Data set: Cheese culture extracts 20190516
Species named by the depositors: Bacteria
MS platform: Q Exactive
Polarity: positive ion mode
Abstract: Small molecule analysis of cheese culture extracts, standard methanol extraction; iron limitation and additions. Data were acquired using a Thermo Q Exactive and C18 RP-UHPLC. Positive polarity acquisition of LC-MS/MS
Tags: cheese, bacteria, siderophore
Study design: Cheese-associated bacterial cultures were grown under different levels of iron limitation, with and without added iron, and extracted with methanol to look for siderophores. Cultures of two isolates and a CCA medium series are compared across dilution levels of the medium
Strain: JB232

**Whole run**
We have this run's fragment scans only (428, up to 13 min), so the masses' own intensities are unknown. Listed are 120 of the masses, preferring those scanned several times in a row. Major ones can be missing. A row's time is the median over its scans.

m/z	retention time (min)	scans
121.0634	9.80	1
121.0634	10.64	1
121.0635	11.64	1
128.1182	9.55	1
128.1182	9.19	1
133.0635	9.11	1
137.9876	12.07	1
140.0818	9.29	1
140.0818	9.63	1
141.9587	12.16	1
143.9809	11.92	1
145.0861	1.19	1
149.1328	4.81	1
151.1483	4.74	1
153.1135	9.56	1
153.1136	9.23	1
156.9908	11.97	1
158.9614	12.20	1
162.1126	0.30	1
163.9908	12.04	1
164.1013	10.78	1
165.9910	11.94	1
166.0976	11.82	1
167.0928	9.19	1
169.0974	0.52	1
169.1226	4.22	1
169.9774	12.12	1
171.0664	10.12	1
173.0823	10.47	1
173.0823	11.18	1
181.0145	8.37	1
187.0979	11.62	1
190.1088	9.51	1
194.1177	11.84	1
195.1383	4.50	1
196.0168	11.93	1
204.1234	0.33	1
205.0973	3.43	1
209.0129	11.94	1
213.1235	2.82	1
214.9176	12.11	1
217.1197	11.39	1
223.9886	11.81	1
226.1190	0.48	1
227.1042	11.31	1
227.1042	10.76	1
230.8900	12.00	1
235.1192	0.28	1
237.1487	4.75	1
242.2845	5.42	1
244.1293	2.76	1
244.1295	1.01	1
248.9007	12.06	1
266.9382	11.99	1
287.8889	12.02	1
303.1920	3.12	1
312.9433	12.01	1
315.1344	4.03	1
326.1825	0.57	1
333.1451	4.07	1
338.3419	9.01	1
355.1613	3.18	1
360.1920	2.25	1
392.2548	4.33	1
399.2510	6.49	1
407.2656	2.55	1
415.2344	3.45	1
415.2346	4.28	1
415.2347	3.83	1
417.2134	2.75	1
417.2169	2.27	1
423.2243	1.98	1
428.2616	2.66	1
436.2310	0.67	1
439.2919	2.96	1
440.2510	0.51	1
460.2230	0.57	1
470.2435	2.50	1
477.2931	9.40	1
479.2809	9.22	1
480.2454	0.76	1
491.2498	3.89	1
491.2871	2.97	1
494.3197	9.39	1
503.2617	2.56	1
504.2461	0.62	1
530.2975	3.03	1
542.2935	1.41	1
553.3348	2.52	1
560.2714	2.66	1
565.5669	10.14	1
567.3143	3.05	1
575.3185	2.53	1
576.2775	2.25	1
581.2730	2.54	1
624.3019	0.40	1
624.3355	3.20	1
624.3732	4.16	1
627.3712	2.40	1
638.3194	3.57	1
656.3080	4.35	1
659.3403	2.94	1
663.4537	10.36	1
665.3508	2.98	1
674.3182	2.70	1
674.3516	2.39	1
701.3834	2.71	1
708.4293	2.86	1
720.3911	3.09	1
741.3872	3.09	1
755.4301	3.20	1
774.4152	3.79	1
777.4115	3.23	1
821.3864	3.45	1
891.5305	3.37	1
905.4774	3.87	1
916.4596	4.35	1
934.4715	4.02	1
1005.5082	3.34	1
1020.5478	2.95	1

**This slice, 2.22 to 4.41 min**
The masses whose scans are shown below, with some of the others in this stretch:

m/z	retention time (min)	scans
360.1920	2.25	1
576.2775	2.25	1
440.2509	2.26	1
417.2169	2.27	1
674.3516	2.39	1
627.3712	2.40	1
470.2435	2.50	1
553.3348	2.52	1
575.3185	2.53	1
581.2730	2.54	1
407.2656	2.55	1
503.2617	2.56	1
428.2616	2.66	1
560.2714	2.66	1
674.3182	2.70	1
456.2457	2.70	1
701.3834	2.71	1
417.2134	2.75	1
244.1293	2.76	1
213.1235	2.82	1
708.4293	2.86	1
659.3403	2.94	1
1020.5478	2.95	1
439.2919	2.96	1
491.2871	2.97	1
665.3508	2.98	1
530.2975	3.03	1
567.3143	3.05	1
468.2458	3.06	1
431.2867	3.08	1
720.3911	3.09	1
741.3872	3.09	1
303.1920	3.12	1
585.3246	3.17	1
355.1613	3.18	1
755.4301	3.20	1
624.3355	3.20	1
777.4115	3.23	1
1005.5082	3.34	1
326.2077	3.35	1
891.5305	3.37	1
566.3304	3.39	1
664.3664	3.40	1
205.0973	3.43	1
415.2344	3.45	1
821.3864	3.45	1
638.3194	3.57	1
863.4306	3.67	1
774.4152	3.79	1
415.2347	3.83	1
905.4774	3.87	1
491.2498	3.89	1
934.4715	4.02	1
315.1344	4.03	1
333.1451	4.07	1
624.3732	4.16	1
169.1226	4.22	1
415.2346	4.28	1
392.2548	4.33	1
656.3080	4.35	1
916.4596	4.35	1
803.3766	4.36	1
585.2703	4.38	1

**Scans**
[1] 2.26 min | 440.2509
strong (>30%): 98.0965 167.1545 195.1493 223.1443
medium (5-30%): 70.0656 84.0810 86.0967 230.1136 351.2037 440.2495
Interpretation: Ion formula probably C20H34N5O6+. Another ion of the same compound would help confirm this. Confidence 0.59.
Peak formulas, by exact mass: 70.0656 = C4H8N+ | 84.0810 = C5H10N+ | 86.0967 = C5H12N+ | 98.0965 = C6H12N+ | 167.1545 = C10H19N2+ | 195.1493 = C11H19N2O+ | 223.1443 = C12H19N2O2+ | 230.1136 = C9H16N3O4+ | 351.2037 = C17H27N4O4+ (C3H7NO2 lost) | 440.2495 = C20H34N5O6+ (precursor)

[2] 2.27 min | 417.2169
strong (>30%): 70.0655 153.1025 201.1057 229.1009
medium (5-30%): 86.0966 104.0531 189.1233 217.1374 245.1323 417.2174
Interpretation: Ion C18H33N4O5S+, likely [M+H]+ of C18H32N4O5S; structure open. Confidence 0.83. Class: Polypeptides.
Peak formulas, by exact mass: 70.0655 = C4H8N+ | 86.0966 = C5H12N+ | 104.0531 = C4H10NS+ | 153.1025 = C8H13N2O+ | 189.1233 = C8H17N2O3+ | 201.1057 = C9H17N2OS+ | 217.1374 = C10H21N2OS+ | 245.1323 = C11H21N2O2S+ (C7H12N2O3 lost) | 417.2174 = C18H33N4O5S+ (precursor)
Ranked candidates for C18H32N4O5S [M+H]+: CSCCC(NC(=O)C1CCCN1)C(=O)NC(CC(C)C)C(=O)NCC(=O)O (in silico) (12%) | something else (88%)

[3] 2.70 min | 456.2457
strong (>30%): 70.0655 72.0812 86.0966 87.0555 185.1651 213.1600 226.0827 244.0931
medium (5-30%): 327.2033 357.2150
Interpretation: Ion C20H34N5O7+, likely [M+H]+ of C20H33N5O7; structure open. Confidence 0.70.
Peak formulas, by exact mass: 70.0655 = C4H8N+ | 72.0812 = C4H10N+ | 86.0966 = C5H12N+ | 87.0555 = C3H7N2O+ | 185.1651 = C10H21N2O+ | 213.1600 = C11H21N2O2+ | 226.0827 = C9H12N3O4+ | 244.0931 = C9H14N3O5+ | 327.2033 = C15H27N4O4+ (C5H7NO3 lost) | 357.2150 = C18H31NO6+•

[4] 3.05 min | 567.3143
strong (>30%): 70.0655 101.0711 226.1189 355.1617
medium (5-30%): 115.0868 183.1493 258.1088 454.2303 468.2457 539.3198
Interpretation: Ion C26H43N6O8+, likely [M+H]+ of C26H42N6O8; structure open. Confidence 0.99. Class: Carboxylic acids and derivatives.
Peak formulas, by exact mass: 70.0655 = C4H8N+ | 101.0711 = C4H9N2O+ | 115.0868 = C5H11N2O+ | 183.1493 = C10H19N2O+ | 226.1189 = C10H16N3O3+ | 258.1088 = C10H16N3O5+ | 355.1617 = C15H23N4O6+ | 454.2303 = C20H32N5O7+ (C6H11NO lost) | 468.2457 = C21H34N5O7+ (C5H9NO lost) | 539.3198 = C25H43N6O7+ (CO lost)

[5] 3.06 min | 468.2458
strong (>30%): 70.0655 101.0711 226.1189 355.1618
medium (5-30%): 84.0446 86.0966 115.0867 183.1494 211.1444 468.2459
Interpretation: Ion C21H34N5O7+, likely [M+H]+ of C21H33N5O7; structure open. Confidence 0.99. Class: Carboxylic acids and derivatives.
Peak formulas, by exact mass: 70.0655 = C4H8N+ | 84.0446 = C4H6NO+ | 86.0966 = C5H12N+ | 101.0711 = C4H9N2O+ | 115.0867 = C5H11N2O+ | 183.1494 = C10H19N2O+ | 211.1444 = C11H19N2O2+ | 226.1189 = C10H16N3O3+ | 355.1618 = C15H23N4O6+ (C6H11NO lost) | 468.2459 = C21H34N5O7+ (precursor)

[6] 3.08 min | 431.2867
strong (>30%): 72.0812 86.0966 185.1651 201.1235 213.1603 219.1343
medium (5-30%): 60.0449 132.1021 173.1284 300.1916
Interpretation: Ion C20H39N4O6+, likely [M+H]+ of C20H38N4O6; structure open. Confidence 0.94. Class: Polypeptides.
Peak formulas, by exact mass: 60.0449 = C2H6NO+ | 72.0812 = C4H10N+ | 86.0966 = C5H12N+ | 132.1021 = C6H14NO2+ | 173.1284 = C8H17N2O2+ | 185.1651 = C10H21N2O+ | 201.1235 = C9H17N2O3+ | 213.1603 = C11H21N2O2+ | 219.1343 = C9H19N2O4+ | 300.1916 = C14H26N3O4+ (C6H13NO2 lost)

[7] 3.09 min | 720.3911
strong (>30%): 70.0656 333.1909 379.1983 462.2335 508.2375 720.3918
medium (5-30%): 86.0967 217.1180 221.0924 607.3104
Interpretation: Ion C32H55N7NaO10+, likely [M+Na]+ of C32H55N7O10; structure open. Confidence 0.95.
Peak formulas, by exact mass: 70.0656 = C4H8N+ | 86.0967 = C5H12N+ | 221.0924 = C11H13N2O3+ | 379.1983 = C18H27N4O5+ | 720.3918 = C32H55N7NaO10+ (precursor)

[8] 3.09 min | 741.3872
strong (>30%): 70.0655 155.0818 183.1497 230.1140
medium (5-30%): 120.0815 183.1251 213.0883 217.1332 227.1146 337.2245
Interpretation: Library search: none. No confident formula. By mass alone: 155.0818 C7H11N2O2+, 120.0815 C8H10N+, 70.0655 C4H8N+.

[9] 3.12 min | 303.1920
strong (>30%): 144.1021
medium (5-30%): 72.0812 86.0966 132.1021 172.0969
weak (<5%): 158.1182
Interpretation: Ion C14H27N2O5+, likely [M+H]+ of C14H26N2O5; structure open. Confidence 0.96.
Peak formulas, by exact mass: 72.0812 = C4H10N+ | 86.0966 = C5H12N+ | 132.1021 = C6H14NO2+ (C8H13NO3 lost) | 144.1021 = C7H14NO2+ (C7H13NO3 lost) | 172.0969 = C8H14NO3+ (C6H13NO2 lost)

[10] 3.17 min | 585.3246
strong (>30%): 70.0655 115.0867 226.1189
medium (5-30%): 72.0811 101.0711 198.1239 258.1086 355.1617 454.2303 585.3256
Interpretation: Ion C26H45N6O9+, likely [M+H]+ of C26H44N6O9; structure open. Confidence 1.00.
Peak formulas, by exact mass: 70.0655 = C4H8N+ | 72.0811 = C4H10N+ | 101.0711 = C4H9N2O+ | 115.0867 = C5H11N2O+ | 198.1239 = C9H16N3O2+ | 226.1189 = C10H16N3O3+ | 258.1086 = C10H16N3O5+ | 355.1617 = C15H23N4O6+ | 454.2303 = C20H32N5O7+ (C6H13NO2 lost) | 585.3256 = C26H45N6O9+ (precursor)

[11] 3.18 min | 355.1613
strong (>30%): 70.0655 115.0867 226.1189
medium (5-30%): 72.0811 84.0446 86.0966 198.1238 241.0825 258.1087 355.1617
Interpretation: Composition C15H23N4O6+; not identified further. Confidence 0.98.
Peak formulas, by exact mass: 70.0655 = C4H8N+ | 72.0811 = C4H10N+ | 84.0446 = C4H6NO+ | 86.0966 = C5H12N+ | 115.0867 = C5H11N2O+ | 198.1238 = C9H16N3O2+ (C6H7NO4 lost) | 226.1189 = C10H16N3O3+ (C5H7NO3 lost) | 241.0825 = C10H13N2O5+ (C5H10N2O lost) | 258.1087 = C10H16N3O5+ (C5H7NO lost) | 355.1617 = C15H23N4O6+ (precursor)

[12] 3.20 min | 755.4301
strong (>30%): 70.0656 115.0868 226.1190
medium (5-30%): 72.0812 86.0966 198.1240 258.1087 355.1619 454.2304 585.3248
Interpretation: Ion C34H59N8O11+, likely [M+H]+ of C34H58N8O11; structure open. Confidence 0.97.
Peak formulas, by exact mass: 70.0656 = C4H8N+ | 72.0812 = C4H10N+ | 86.0966 = C5H12N+ | 115.0868 = C5H11N2O+ | 198.1240 = C9H16N3O2+ | 226.1190 = C10H16N3O3+ | 258.1087 = C10H16N3O5+ | 585.3248 = C26H45N6O9+ (C8H14N2O2 lost)

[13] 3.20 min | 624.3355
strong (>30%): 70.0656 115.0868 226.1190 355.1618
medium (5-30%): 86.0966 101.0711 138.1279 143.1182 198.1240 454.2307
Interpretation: Ion C28H46N7O9+, likely [M+H]+ of C28H45N7O9; structure open. Confidence 1.00. Class: Carboxylic acids and derivatives.
Peak formulas, by exact mass: 70.0656 = C4H8N+ | 86.0966 = C5H12N+ | 101.0711 = C4H9N2O+ | 115.0868 = C5H11N2O+ | 138.1279 = C9H16N+ | 143.1182 = C7H15N2O+ | 198.1240 = C9H16N3O2+ | 226.1190 = C10H16N3O3+ | 355.1618 = C15H23N4O6+ | 454.2307 = C20H32N5O7+ (C8H14N2O2 lost)
Ranked candidates for C28H45N7O9 [M+H]+: CCC(C)C1NC(=O)CNC(=O)C(C(C)C)NC(=O)C(CCC(=O)O)NC(=O)C(CCC(N)=O)NC(=O)C2CCCN2C1=O (in silico) (12%) | something else (88%)

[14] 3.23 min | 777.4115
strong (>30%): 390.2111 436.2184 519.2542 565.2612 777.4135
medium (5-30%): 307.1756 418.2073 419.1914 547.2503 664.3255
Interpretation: Elutes with scan 12, and together they fit one molecule, C34H58N8O11, as [M+H]+ there and [M+Na]+ here. That would make the ion C34H58N8NaO11+.
Peak formulas, by exact mass: 307.1756 = C14H27O7+ | 777.4135 = C34H58N8NaO11+ (precursor)

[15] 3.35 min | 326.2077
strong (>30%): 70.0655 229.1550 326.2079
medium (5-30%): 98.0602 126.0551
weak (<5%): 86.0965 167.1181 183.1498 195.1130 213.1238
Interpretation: Composition C16H28N3O4+; not identified further. Confidence 1.00. Class: Polypeptides.
Peak formulas, by exact mass: 70.0655 = C4H8N+ | 98.0602 = C5H8NO+ | 126.0551 = C6H8NO2+ | 195.1130 = C10H15N2O2+ (C6H13NO2 lost) | 229.1550 = C11H21N2O3+ (C5H7NO lost) | 326.2079 = C16H28N3O4+ (precursor)

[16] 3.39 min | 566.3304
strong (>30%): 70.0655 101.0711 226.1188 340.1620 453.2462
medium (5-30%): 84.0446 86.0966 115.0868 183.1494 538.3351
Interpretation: Ion C26H44N7O7+, likely [M+H]+ of C26H43N7O7; structure open. Confidence 0.99. Class: Carboxylic acids and derivatives.
Peak formulas, by exact mass: 70.0655 = C4H8N+ | 84.0446 = C4H6NO+ | 86.0966 = C5H12N+ | 101.0711 = C4H9N2O+ | 115.0868 = C5H11N2O+ | 183.1494 = C10H19N2O+ | 226.1188 = C10H16N3O3+ | 340.1620 = C14H22N5O5+ | 453.2462 = C20H33N6O6+ (C6H11NO lost) | 538.3351 = C25H44N7O6+ (CO lost)

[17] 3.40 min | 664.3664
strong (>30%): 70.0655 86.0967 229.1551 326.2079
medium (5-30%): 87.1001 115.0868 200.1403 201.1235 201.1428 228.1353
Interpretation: Ion C31H50N7O9+, likely [M+H]+ of C31H49N7O9; structure open. Confidence 0.93. Class: Polypeptides.
Peak formulas, by exact mass: 70.0655 = C4H8N+ | 86.0967 = C5H12N+ | 115.0868 = C5H11N2O+ | 200.1403 = C9H18N3O2+ | 201.1235 = C9H17N2O3+ | 228.1353 = C10H18N3O3+ | 229.1551 = C11H21N2O3+ | 326.2079 = C16H28N3O4+

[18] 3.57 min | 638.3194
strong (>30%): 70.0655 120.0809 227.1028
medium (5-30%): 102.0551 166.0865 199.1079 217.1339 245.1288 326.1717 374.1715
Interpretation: Ion C33H44N5O8+, likely [M+H]+ of C33H43N5O8; structure open. Confidence 1.00.
Peak formulas, by exact mass: 70.0655 = C4H8N+ | 102.0551 = C4H8NO2+ | 120.0809 = C8H10N+ | 166.0865 = C9H12NO2+ | 199.1079 = C9H15N2O3+ | 217.1339 = C13H17N2O+ | 227.1028 = C10H15N2O4+ | 245.1288 = C14H17N2O2+ | 326.1717 = C15H24N3O5+ | 374.1715 = C19H24N3O5+
Ranked candidates for C33H43N5O8 [M+H]+: CC(C)C(NC(=O)C(CCC(=O)O)NC(=O)C1CCCN1C(=O)C(N)Cc1ccccc1)C(=O)NC(Cc1ccccc1)C(=O)O (in silico) (19%) | something else (81%)

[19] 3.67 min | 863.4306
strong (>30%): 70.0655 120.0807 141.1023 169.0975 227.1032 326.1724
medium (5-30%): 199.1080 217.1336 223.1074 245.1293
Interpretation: Ion C43H59N8O11+, likely [M+H]+ of C43H58N8O11; structure open. Confidence 0.95. Class: Polypeptides.
Peak formulas, by exact mass: 70.0655 = C4H8N+ | 120.0807 = C8H10N+ | 141.1023 = C7H13N2O+ | 169.0975 = C8H13N2O2+ | 199.1080 = C9H15N2O3+ | 217.1336 = C13H17N2O+ | 223.1074 = C11H15N2O3+ | 227.1032 = C10H15N2O4+ | 245.1293 = C14H17N2O2+

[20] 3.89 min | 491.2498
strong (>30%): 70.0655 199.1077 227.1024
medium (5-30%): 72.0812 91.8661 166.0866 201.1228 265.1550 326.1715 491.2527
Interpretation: Ion C24H35N4O7+, likely [M+H]+ of C24H34N4O7; structure open. Confidence 0.99. Class: Polypeptides.
Peak formulas, by exact mass: 70.0655 = C4H8N+ | 72.0812 = C4H10N+ | 166.0866 = C9H12NO2+ | 199.1077 = C9H15N2O3+ | 201.1228 = C9H17N2O3+ | 227.1024 = C10H15N2O4+ | 265.1550 = C14H21N2O3+ | 326.1715 = C15H24N3O5+ (C9H11NO2 lost) | 491.2527 = C24H35N4O7+ (precursor)
Ranked candidates for C24H34N4O7 [M+H]+: CC(C)C(NC(=O)C(CCC(=O)O)NC(=O)C1CCCN1)C(=O)NC(Cc1ccccc1)C(=O)O (in silico) (22%) | something else (78%)

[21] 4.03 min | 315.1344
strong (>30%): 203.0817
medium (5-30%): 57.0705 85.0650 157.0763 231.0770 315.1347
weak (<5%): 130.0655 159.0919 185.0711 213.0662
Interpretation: Ion C17H19N2O4+, likely [M+H]+ of C17H18N2O4; structure open. Confidence 0.71.
Peak formulas, by exact mass: 57.0705 = C4H9+ | 85.0650 = C5H9O+ | 157.0763 = C10H9N2+ (C7H10O4 lost) | 185.0711 = C11H9N2O+ (C6H10O3 lost) | 203.0817 = C11H11N2O2+ (C6H8O2 lost) | 231.0770 = C12H11N2O3+ (C5H8O lost) | 315.1347 = C17H19N2O4+ (precursor)

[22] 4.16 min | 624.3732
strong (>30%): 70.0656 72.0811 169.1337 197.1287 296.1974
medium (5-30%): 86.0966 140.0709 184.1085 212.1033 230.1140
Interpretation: Ion C29H50N7O8+, likely [M+H]+ of C29H49N7O8; structure open. Confidence 0.95. Class: Carboxylic acids and derivatives.
Peak formulas, by exact mass: 70.0656 = C4H8N+ | 72.0811 = C4H10N+ | 86.0966 = C5H12N+ | 140.0709 = C7H10NO2+ | 169.1337 = C9H17N2O+ | 184.1085 = C8H14N3O2+ | 197.1287 = C10H17N2O2+ | 212.1033 = C9H14N3O3+ | 230.1140 = C9H16N3O4+ | 296.1974 = C15H26N3O3+
Ranked candidates for C29H49N7O8 [M+H]+: CC(C)C1NC(=O)C(C(C)C)NC(=O)C(C(C)C)NC(=O)C2CCCN2C(=O)C(C(C)O)NC(=O)C(CCC(N)=O)NC1=O (in silico) (13%) | something else (87%)

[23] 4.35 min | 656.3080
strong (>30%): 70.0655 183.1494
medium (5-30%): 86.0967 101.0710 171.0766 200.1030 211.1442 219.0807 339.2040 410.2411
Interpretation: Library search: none. No confident formula. By mass alone: 171.0766 C7H11N2O3+, 101.0710 C4H9N2O+, 86.0967 C5H12N+, 70.0655 C4H8N+.

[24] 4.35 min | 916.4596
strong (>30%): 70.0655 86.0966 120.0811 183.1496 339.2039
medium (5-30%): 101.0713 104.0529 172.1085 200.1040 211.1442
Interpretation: Ion formula probably C51H62N7O9+. Confidence 0.55.
Peak formulas, by exact mass: 70.0655 = C4H8N+ | 86.0966 = C5H12N+ | 101.0713 = C4H9N2O+ | 120.0811 = C8H10N+ | 172.1085 = C7H14N3O2+ | 183.1496 = C10H19N2O+ | 200.1040 = C8H14N3O3+ | 211.1442 = C11H19N2O2+ | 339.2039 = C16H27N4O4+

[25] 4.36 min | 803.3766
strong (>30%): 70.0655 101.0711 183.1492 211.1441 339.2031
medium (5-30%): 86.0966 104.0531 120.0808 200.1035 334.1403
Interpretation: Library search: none. No confident formula. By mass alone: 120.0808 C8H10N+, 101.0711 C4H9N2O+, 86.0966 C5H12N+, 70.0655 C4H8N+.

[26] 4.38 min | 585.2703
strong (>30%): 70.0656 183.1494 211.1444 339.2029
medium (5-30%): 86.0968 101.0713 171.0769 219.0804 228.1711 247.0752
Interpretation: Ion formula probably C25H41N6O8S+. Confidence 0.55.
Peak formulas, by exact mass: 70.0656 = C4H8N+ | 86.0968 = C5H12N+ | 101.0713 = C4H9N2O+ | 171.0769 = C7H11N2O3+ | 183.1494 = C10H19N2O+ | 211.1444 = C11H19N2O2+ | 228.1711 = C11H22N3O2+

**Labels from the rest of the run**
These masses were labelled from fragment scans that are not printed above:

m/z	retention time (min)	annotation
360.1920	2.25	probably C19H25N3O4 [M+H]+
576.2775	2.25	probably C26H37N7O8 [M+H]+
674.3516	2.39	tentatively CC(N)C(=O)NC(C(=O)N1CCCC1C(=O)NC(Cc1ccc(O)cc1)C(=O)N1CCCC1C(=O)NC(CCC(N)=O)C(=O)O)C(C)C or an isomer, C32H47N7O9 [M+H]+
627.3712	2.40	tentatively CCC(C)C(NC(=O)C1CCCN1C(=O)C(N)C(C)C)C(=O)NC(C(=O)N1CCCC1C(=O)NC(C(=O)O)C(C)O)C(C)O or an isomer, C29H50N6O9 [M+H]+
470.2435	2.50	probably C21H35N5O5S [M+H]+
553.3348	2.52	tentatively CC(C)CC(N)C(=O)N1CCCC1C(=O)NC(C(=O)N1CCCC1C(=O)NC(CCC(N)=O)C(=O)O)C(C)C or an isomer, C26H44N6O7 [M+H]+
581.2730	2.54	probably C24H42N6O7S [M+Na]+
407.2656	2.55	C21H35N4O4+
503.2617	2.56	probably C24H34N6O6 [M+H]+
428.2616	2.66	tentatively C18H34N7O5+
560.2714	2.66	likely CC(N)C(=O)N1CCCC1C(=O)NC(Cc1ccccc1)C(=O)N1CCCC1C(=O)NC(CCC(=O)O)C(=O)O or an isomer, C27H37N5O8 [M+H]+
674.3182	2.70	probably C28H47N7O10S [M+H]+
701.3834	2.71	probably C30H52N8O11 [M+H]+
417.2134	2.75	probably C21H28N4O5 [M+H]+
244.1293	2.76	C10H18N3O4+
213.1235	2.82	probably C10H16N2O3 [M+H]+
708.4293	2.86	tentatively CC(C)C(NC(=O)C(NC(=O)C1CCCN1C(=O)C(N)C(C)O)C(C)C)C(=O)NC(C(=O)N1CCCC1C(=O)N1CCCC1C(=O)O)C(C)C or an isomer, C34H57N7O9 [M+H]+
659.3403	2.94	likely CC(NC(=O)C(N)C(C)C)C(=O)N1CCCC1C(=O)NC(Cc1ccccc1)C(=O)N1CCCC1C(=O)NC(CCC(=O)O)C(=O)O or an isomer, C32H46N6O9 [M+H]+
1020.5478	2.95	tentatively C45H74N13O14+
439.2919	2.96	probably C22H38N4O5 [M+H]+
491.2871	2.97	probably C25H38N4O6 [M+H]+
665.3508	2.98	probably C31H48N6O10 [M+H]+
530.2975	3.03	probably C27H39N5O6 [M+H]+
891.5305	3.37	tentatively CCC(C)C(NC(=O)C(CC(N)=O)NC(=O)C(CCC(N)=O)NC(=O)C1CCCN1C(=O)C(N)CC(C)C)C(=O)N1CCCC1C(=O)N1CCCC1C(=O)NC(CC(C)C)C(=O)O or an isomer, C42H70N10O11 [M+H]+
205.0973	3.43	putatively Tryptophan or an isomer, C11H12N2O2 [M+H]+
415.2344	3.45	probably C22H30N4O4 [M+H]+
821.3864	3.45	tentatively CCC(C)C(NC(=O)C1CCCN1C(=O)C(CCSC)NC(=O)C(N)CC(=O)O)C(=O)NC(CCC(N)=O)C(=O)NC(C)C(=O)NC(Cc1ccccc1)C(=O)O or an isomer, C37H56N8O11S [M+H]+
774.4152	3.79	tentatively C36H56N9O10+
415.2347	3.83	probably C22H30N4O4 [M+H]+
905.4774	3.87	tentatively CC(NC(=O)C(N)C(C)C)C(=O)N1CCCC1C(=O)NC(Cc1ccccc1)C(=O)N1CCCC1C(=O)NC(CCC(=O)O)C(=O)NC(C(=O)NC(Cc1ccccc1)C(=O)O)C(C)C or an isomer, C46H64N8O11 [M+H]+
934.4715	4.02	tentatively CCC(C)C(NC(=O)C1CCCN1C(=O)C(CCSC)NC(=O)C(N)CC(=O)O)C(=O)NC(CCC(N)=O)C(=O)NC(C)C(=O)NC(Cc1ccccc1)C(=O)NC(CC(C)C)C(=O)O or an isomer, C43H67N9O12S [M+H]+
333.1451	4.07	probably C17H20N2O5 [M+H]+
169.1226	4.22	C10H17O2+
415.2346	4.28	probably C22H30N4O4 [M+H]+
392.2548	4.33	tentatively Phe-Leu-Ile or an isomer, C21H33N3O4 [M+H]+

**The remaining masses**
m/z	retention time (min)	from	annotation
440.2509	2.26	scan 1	tentatively C20H34N5O6+
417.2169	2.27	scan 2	probably C18H32N4O5S [M+H]+
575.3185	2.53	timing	probably [M+Na]+ of the molecule that gives 553.3348 (C26H44N6O7)
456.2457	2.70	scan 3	probably C20H33N5O7 [M+H]+
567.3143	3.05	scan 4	probably C26H42N6O8 [M+H]+
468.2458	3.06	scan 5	probably C21H33N5O7 [M+H]+
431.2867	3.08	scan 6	probably C20H38N4O6 [M+H]+
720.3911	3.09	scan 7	probably C32H55N7O10 [M+Na]+
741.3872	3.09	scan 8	unknown
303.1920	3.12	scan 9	probably C14H26N2O5 [M+H]+
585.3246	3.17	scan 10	probably C26H44N6O9 [M+H]+
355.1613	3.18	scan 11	C15H23N4O6+
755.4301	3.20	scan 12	probably C34H58N8O11 [M+H]+
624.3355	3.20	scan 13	probably C28H45N7O9 [M+H]+
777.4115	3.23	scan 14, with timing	probably [M+Na]+ of the molecule that gives 755.4301 (C34H58N8O11)
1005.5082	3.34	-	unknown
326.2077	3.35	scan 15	C16H28N3O4+
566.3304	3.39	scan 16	probably C26H43N7O7 [M+H]+
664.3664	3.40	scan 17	probably C31H49N7O9 [M+H]+
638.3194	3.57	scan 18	probably C33H43N5O8 [M+H]+
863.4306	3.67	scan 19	probably C43H58N8O11 [M+H]+
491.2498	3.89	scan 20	probably C24H34N4O7 [M+H]+
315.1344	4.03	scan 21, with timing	probably [M+H-H2O]+ of the molecule that gives 333.1451 (C17H20N2O5)
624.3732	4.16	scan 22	probably C29H49N7O8 [M+H]+
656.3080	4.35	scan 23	unknown
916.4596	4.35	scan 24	tentatively C51H62N7O9+
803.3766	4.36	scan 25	unknown
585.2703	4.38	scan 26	tentatively C25H41N6O8S+

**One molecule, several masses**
- At 2.52 min, 2 masses probably come from one molecule, tentatively CC(C)CC(N)C(=O)N1CCCC1C(=O)NC(C(=O)N1CCCC1C(=O)NC(CCC(N)=O)C(=O)O)C(C)C or an isomer (C26H44N6O7): 553.3348 [M+H]+ and 575.3185 [M+Na]+.
- At 3.20 min, 2 masses probably come from one molecule, C34H58N8O11: 755.4301 [M+H]+ and 777.4115 [M+Na]+.
- At 4.07 min, 2 masses probably come from one molecule, C17H20N2O5: 333.1451 [M+H]+ and 315.1344 [M+H-H2O]+.